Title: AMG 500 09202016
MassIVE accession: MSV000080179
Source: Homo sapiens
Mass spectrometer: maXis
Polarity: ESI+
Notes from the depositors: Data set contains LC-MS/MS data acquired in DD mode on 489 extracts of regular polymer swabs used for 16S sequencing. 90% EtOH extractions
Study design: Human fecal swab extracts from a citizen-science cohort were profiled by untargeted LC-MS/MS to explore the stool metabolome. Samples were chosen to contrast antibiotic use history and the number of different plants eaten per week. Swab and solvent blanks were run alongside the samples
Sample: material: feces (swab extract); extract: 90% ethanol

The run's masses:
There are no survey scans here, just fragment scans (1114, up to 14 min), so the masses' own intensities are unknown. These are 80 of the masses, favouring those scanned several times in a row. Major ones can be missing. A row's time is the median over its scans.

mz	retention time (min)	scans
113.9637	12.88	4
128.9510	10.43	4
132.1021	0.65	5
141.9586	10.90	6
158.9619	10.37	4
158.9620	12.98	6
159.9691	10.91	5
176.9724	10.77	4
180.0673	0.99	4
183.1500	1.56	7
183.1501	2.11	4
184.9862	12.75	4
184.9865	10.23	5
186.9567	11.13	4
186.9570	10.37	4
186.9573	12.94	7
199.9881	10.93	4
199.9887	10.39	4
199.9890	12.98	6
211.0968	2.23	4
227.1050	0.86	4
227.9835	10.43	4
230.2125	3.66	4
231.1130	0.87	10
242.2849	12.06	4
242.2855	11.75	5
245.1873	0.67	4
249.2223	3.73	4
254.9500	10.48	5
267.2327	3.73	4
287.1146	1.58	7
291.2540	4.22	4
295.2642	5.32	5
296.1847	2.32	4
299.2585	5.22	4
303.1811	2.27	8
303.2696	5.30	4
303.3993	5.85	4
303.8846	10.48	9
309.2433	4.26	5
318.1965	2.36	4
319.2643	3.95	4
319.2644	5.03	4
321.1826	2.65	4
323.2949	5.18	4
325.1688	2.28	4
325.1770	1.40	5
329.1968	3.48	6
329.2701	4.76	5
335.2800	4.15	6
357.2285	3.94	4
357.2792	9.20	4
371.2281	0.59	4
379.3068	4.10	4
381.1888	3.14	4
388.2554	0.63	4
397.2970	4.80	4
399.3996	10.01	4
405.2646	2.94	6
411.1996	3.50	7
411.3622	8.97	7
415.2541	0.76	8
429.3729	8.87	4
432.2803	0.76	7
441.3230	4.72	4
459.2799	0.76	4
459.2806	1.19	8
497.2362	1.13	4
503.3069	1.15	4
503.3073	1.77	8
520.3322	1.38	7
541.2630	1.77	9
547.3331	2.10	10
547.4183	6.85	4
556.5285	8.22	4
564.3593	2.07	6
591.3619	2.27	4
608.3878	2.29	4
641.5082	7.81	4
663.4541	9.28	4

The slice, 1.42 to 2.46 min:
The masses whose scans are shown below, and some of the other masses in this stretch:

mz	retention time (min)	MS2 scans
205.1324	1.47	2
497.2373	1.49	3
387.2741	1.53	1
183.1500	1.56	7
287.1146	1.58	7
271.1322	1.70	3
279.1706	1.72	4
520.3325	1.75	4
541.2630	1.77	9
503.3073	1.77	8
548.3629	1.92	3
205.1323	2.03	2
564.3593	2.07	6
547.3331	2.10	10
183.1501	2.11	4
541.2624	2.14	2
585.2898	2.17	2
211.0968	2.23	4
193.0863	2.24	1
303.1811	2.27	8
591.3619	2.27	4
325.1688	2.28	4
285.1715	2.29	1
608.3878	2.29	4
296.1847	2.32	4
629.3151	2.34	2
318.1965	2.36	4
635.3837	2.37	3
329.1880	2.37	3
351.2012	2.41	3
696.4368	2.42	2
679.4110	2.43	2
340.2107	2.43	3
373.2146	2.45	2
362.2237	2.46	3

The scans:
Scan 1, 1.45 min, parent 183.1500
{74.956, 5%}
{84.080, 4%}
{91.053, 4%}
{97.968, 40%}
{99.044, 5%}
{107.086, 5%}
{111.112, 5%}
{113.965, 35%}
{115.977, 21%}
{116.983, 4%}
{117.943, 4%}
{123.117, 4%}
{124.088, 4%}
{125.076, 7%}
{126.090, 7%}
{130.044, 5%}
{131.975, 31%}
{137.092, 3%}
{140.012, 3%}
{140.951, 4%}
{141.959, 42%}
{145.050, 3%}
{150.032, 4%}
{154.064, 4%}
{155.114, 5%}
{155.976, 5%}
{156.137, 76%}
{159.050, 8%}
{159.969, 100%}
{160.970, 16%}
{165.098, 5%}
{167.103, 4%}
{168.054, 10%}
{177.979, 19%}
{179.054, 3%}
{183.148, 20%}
The ion is C10H19N2O+. This scan alone may not settle the call. Much of the strong signal is not assigned to this ion.

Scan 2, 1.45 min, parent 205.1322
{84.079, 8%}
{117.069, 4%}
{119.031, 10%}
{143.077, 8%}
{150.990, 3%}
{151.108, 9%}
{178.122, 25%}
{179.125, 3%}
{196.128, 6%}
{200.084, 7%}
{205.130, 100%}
The ion is C10H18N2NaO+. This scan alone may not settle the call.

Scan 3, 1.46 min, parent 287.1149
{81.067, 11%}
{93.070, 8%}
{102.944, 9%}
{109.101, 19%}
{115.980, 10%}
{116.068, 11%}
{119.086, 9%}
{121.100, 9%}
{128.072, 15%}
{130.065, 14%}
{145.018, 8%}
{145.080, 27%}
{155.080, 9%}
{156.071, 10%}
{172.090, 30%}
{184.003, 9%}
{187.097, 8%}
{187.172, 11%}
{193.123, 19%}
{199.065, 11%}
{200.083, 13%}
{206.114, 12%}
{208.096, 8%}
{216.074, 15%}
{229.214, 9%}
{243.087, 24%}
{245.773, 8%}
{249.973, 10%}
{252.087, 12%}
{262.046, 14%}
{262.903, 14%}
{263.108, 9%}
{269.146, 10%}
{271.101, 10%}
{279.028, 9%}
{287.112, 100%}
Best ion formula, uncertain: C14H15N4O3+.

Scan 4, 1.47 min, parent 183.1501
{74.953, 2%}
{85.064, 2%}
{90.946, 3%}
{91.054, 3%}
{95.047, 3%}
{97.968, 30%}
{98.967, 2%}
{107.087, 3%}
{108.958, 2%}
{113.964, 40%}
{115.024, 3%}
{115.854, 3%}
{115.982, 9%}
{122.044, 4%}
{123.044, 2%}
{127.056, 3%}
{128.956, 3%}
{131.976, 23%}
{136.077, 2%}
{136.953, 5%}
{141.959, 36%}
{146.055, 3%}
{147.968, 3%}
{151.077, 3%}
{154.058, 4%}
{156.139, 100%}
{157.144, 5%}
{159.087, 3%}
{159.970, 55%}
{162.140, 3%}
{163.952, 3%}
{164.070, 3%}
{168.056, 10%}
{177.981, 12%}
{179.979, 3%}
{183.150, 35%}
Likely formula C10H18N2O ([M+H]+, ion C10H19N2O+). Much of the strong signal is not assigned to this ion.

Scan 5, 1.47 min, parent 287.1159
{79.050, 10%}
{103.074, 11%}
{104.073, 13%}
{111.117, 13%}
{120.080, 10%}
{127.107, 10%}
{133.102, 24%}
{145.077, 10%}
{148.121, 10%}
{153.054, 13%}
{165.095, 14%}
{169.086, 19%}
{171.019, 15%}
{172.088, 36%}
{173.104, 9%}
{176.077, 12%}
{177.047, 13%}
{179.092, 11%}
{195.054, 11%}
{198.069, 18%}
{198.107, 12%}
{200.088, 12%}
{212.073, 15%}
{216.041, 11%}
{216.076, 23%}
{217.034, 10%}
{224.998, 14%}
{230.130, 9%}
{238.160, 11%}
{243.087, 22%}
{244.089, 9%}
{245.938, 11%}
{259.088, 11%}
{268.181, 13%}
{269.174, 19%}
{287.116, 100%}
Fragments with one fitting formula: 133.102 C10H13+, 111.117 C8H15+. No formula scored well. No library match.

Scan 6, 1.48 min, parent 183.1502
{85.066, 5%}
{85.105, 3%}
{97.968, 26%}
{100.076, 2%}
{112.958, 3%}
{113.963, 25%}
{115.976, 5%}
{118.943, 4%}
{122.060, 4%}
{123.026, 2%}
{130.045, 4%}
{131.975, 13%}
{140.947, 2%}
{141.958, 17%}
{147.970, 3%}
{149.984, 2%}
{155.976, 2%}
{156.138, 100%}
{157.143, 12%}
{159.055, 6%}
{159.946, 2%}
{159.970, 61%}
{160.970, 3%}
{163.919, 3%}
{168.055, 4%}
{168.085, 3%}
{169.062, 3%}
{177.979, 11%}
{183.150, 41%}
Likely formula C10H18N2O ([M+H]+, ion C10H19N2O+). Much of the strong signal is not assigned to this ion.

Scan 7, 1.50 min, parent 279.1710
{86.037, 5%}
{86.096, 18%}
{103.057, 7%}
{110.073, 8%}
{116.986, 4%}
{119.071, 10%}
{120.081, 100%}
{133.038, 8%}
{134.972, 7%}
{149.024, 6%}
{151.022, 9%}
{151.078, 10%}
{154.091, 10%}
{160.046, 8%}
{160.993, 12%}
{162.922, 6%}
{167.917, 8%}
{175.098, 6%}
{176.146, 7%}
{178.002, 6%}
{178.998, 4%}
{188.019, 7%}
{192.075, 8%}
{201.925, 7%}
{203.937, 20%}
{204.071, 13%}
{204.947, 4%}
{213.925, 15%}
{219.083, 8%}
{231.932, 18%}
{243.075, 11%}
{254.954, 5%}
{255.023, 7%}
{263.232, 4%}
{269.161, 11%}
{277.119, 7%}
[M+H]+ of C15H22N2O3; a weak lead is H-Phe-Leu-OH, CC(C)CC(NC(=O)C(N)Cc1ccccc1)C(=O)O or something close to it. Estimated probability 0.56. Class: Carboxylic acids and derivatives.
Peak formulas, by exact mass: 149.024 C8H5O3+ (C7H18N2 lost) | 120.081 C8H10N+ (C7H13NO3 lost) | 119.071 C5H11O3+ (C10H12N2 lost) | 86.096 C5H12N+ (C10H11NO3 lost)

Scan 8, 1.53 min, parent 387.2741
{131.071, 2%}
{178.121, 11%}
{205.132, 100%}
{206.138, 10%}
Comes out with scan 4, and together they fit one molecule, C10H18N2O, as [M+H]+ there and [2M+Na]+ here. The ion is then C20H36N4NaO2+.
Peak formulas, by exact mass: 178.121 C9H17NNaO+

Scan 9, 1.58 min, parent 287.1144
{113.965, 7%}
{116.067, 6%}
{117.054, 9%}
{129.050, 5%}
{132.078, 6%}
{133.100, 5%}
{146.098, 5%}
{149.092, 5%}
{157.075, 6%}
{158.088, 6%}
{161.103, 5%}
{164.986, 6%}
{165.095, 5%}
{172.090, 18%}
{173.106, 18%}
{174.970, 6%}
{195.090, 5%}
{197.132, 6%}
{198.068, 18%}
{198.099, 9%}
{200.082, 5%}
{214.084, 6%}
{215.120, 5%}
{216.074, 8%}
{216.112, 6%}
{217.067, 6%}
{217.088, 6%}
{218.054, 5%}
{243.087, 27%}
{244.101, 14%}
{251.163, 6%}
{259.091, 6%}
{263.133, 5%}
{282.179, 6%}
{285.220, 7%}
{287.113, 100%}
Best ion formula, uncertain: C14H15N4O3+.

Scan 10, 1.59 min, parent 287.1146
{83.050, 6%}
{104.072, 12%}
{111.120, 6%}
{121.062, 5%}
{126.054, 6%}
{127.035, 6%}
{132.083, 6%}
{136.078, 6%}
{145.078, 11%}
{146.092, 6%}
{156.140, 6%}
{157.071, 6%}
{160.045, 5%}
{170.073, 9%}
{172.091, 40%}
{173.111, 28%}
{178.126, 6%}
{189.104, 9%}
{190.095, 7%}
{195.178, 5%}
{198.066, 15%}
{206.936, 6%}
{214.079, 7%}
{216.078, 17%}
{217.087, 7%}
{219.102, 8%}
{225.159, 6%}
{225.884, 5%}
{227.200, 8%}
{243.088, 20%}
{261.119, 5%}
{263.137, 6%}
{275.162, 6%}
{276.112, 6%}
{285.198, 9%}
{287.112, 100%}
Best ion formula, uncertain: C14H15N4O3+.

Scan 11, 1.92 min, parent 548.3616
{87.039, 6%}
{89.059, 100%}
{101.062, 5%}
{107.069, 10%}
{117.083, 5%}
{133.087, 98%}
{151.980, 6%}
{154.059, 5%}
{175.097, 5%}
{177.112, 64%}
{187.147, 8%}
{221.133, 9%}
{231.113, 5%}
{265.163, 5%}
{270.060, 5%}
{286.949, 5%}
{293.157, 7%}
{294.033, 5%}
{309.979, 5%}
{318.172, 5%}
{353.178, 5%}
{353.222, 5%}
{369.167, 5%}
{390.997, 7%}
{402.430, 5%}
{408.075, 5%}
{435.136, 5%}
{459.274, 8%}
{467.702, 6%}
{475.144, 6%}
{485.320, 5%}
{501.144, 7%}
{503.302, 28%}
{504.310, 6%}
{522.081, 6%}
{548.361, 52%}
Likely formula C24H50O12 ([M+NH4]+, ion C24H54NO12+). Estimated probability 0.74. Class: Organooxygen compounds.
Peak formulas, by exact mass: 548.361 precursor | 503.302 C22H47O12+ (C2H7N lost) | 265.163 C12H25O6+ | 221.133 C17H17+ | 187.147 C14H19+ | 177.112 C8H17O4+ | 175.097 C8H15O4+ | 133.087 C6H13O3+ | 107.069 C4H11O3+ | 89.059 C4H9O2+
Structure candidates for C24H50O12 [M+NH4]+, most likely first: 17% CCOCCOCCOCCOCCOCCOCCOCCOCCOCCOCCOCCO (in silico) | 83% none of these

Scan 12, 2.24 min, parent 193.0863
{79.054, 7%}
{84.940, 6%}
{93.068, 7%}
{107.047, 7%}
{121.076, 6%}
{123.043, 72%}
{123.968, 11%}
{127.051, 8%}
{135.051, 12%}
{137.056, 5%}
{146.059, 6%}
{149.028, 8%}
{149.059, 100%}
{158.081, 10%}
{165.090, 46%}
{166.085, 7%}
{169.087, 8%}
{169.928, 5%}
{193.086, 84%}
The ion is C11H13O3+. This ion alone may not settle the call. Estimated probability 0.98.
Peak formulas, by exact mass: 193.086 precursor | 165.090 C10H13O2+ (CO lost) | 149.059 C9H9O2+ (C2H4O lost) | 123.043 C7H7O2+ (C4H6O lost) | 79.054 C6H7+ (C5H6O3 lost)

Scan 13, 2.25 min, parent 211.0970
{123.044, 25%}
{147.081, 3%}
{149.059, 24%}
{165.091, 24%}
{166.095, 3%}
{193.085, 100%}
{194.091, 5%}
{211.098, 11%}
Likely formula C11H14O4 ([M+H]+, ion C11H15O4+). Estimated probability 1.00.
Peak formulas, by exact mass: 211.098 precursor | 193.085 C11H13O3+ (H2O lost) | 165.091 C10H13O2+ (CH2O2 lost) | 149.059 C9H9O2+ (C2H6O2 lost) | 123.044 C7H7O2+ (C4H8O2 lost)
Structure candidates for C11H14O4 [M+H]+, most likely first: 42% O=C(O)CCCCc1cc(O)cc(O)c1 | 8% 5-34DiHydroxyPhenylValeric acid, O=C(O)CCCCc1ccc(O)c(O)c1 | 50% none of these

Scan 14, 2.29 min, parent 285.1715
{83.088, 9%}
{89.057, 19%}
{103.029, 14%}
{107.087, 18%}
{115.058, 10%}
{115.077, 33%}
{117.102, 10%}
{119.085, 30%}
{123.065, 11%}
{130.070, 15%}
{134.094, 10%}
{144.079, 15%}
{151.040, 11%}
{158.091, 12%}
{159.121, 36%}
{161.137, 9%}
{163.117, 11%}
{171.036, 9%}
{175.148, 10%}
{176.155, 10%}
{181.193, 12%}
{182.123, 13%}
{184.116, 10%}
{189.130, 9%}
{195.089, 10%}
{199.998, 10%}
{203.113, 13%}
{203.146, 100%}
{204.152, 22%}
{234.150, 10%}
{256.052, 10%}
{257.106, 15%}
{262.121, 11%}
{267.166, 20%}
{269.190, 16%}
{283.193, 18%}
Best ion formula, uncertain: C15H25O5+. This ion alone may not settle the call. Much of the strong signal is not assigned to this ion.

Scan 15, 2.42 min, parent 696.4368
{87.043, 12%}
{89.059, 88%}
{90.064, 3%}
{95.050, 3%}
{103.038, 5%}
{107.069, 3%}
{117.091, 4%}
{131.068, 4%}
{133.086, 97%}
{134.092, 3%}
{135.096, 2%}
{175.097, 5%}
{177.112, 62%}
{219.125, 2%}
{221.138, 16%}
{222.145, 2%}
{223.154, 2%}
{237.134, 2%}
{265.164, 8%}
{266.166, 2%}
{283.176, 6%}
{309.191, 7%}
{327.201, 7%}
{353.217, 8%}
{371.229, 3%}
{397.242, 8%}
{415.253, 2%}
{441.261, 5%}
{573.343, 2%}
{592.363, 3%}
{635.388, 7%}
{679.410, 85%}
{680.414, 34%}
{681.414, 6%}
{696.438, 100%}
[M+NH4]+ of C30H62O16, probably HO-PEG15-OH, OCCOCCOCCOCCOCCOCCOCCOCCOCCOCCOCCOCCOCCOCCOCCO. Estimated probability 0.75. Class: Organooxygen compounds.
Peak formulas, by exact mass: 696.438 precursor | 679.410 C30H63O16+ (NH3 lost) | 635.388 C28H59O15+ (C2H7NO lost) | 353.217 C16H33O8+ | 327.201 C14H31O8+ | 309.191 C14H29O7+ | 283.176 C12H27O7+ | 265.164 C12H25O6+ | 221.138 C10H21O5+ | 177.112 C8H17O4+ | 175.097 C8H15O4+ | 133.086 C6H13O3+ | 103.038 C4H7O3+ | 89.059 C4H9O2+ | 87.043 C4H7O2+
Structure candidates for C30H62O16 [M+NH4]+, most likely first: 75% HO-PEG15-OH, OCCOCCOCCOCCOCCOCCOCCOCCOCCOCCOCCOCCOCCOCCOCCO | 25% none of these

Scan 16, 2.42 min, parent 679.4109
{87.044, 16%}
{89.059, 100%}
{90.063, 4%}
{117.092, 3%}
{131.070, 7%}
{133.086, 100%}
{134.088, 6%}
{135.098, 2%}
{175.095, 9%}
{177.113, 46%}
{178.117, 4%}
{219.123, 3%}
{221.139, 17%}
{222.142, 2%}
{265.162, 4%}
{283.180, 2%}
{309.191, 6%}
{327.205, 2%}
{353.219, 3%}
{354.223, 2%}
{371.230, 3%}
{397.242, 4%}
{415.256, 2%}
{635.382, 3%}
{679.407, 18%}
Comes out with scan 15, and the two masses fit one molecule, C30H62O16, as [M+NH4]+ there and [M+H]+ here. So this ion is probably C30H63O16+.
Peak formulas, by exact mass: 679.407 precursor | 397.242 C18H37O9+ | 309.191 C14H29O7+ | 221.139 C10H21O5+ | 177.113 C8H17O4+ | 175.095 C8H15O4+ | 133.086 C6H13O3+ | 131.070 C6H11O3+ | 89.059 C4H9O2+ | 87.044 C4H7O2+

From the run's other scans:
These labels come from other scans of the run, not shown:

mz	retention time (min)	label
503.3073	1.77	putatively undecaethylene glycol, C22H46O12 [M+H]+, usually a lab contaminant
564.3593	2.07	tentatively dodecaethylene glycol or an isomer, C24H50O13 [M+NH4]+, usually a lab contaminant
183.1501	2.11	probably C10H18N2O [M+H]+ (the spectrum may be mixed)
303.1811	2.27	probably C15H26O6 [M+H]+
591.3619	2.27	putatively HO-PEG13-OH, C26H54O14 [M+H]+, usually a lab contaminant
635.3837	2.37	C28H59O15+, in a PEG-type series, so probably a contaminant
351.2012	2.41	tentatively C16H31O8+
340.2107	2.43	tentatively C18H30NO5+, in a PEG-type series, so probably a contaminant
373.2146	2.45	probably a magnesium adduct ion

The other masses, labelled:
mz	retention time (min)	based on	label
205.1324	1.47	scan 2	probably C10H18N2NaO+
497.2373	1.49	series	likely an ethoxylated polymer, one of a series 44.026 Da apart in neutral mass
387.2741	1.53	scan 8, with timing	probably [2M+Na]+ of the molecule that gives 183.1500 (C10H18N2O)
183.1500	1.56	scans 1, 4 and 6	probably C10H18N2O [M+H]+ (the spectrum may be mixed)
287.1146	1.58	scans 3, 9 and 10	tentatively C14H15N4O3+
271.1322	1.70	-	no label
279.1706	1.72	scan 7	tentatively H-Phe-Leu-OH or an isomer, C15H22N2O3 [M+H]+
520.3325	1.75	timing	probably [M+NH4]+ of the molecule that gives 503.3073 (putatively undecaethylene glycol), usually a lab contaminant
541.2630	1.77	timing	probably [M+K]+ of the molecule that gives 503.3073 (putatively undecaethylene glycol), usually a lab contaminant
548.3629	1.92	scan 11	probably C24H50O12 [M+NH4]+
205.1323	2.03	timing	probably [M+Na]+ of the molecule that gives 183.1501 (C10H18N2O)
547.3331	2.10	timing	probably [M+H]+ of the molecule that gives 564.3593 (tentatively dodecaethylene glycol or an isomer), usually a lab contaminant
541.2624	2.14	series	likely an ethoxylated polymer, one of a series 44.026 Da apart in neutral mass
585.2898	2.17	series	likely an ethoxylated polymer, one of a series 44.026 Da apart in neutral mass
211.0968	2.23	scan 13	probably C11H14O4 [M+H]+
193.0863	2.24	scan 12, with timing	probably [M+H-H2O]+ of the molecule that gives 211.0968 (C11H14O4)
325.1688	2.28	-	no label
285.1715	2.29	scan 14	tentatively C15H25O5+ (the spectrum may be mixed)
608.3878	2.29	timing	probably [M+NH4]+ of the molecule that gives 591.3619 (putatively HO-PEG13-OH), usually a lab contaminant
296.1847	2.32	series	likely an ethoxylated polymer, one of a series 44.026 Da apart in neutral mass
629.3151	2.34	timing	probably [M+K]+ of the molecule that gives 591.3619 (putatively HO-PEG13-OH), usually a lab contaminant
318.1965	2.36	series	likely an ethoxylated polymer, one of a series 44.026 Da apart in neutral mass
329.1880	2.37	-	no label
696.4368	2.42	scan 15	likely HO-PEG15-OH, C30H62O16 [M+NH4]+, usually a lab contaminant
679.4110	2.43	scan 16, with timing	probably [M+H]+ of the molecule that gives 696.4368 (likely HO-PEG15-OH), usually a lab contaminant
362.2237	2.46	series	likely an ethoxylated polymer, one of a series 44.026 Da apart in neutral mass

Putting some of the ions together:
- At 1.56 min, 2 masses probably come from one molecule, C10H18N2O: 183.1500 [M+H]+ and 387.2741 [2M+Na]+.
- At 1.77 min, 3 masses probably come from one molecule, putatively undecaethylene glycol (C22H46O12), usually a lab contaminant: 503.3073 [M+H]+, 520.3325 [M+NH4]+ and 541.2630 [M+K]+.
- At 2.07 min, 2 masses probably come from one molecule, tentatively dodecaethylene glycol or an isomer (C24H50O13), usually a lab contaminant: 564.3593 [M+NH4]+ and 547.3331 [M+H]+.
- At 2.11 min, 2 masses probably come from one molecule, C10H18N2O: 183.1501 [M+H]+ and 205.1323 [M+Na]+.
- At 2.23 min, 2 masses probably come from one molecule, C11H14O4: 211.0968 [M+H]+ and 193.0863 [M+H-H2O]+.
- At 2.27 min, 3 masses probably come from one molecule, putatively HO-PEG13-OH (C26H54O14), usually a lab contaminant: 591.3619 [M+H]+, 608.3878 [M+NH4]+ and 629.3151 [M+K]+.
- At 2.42 min, 2 masses probably come from one molecule, likely HO-PEG15-OH (C30H62O16), usually a lab contaminant: 696.4368 [M+NH4]+ and 679.4110 [M+H]+.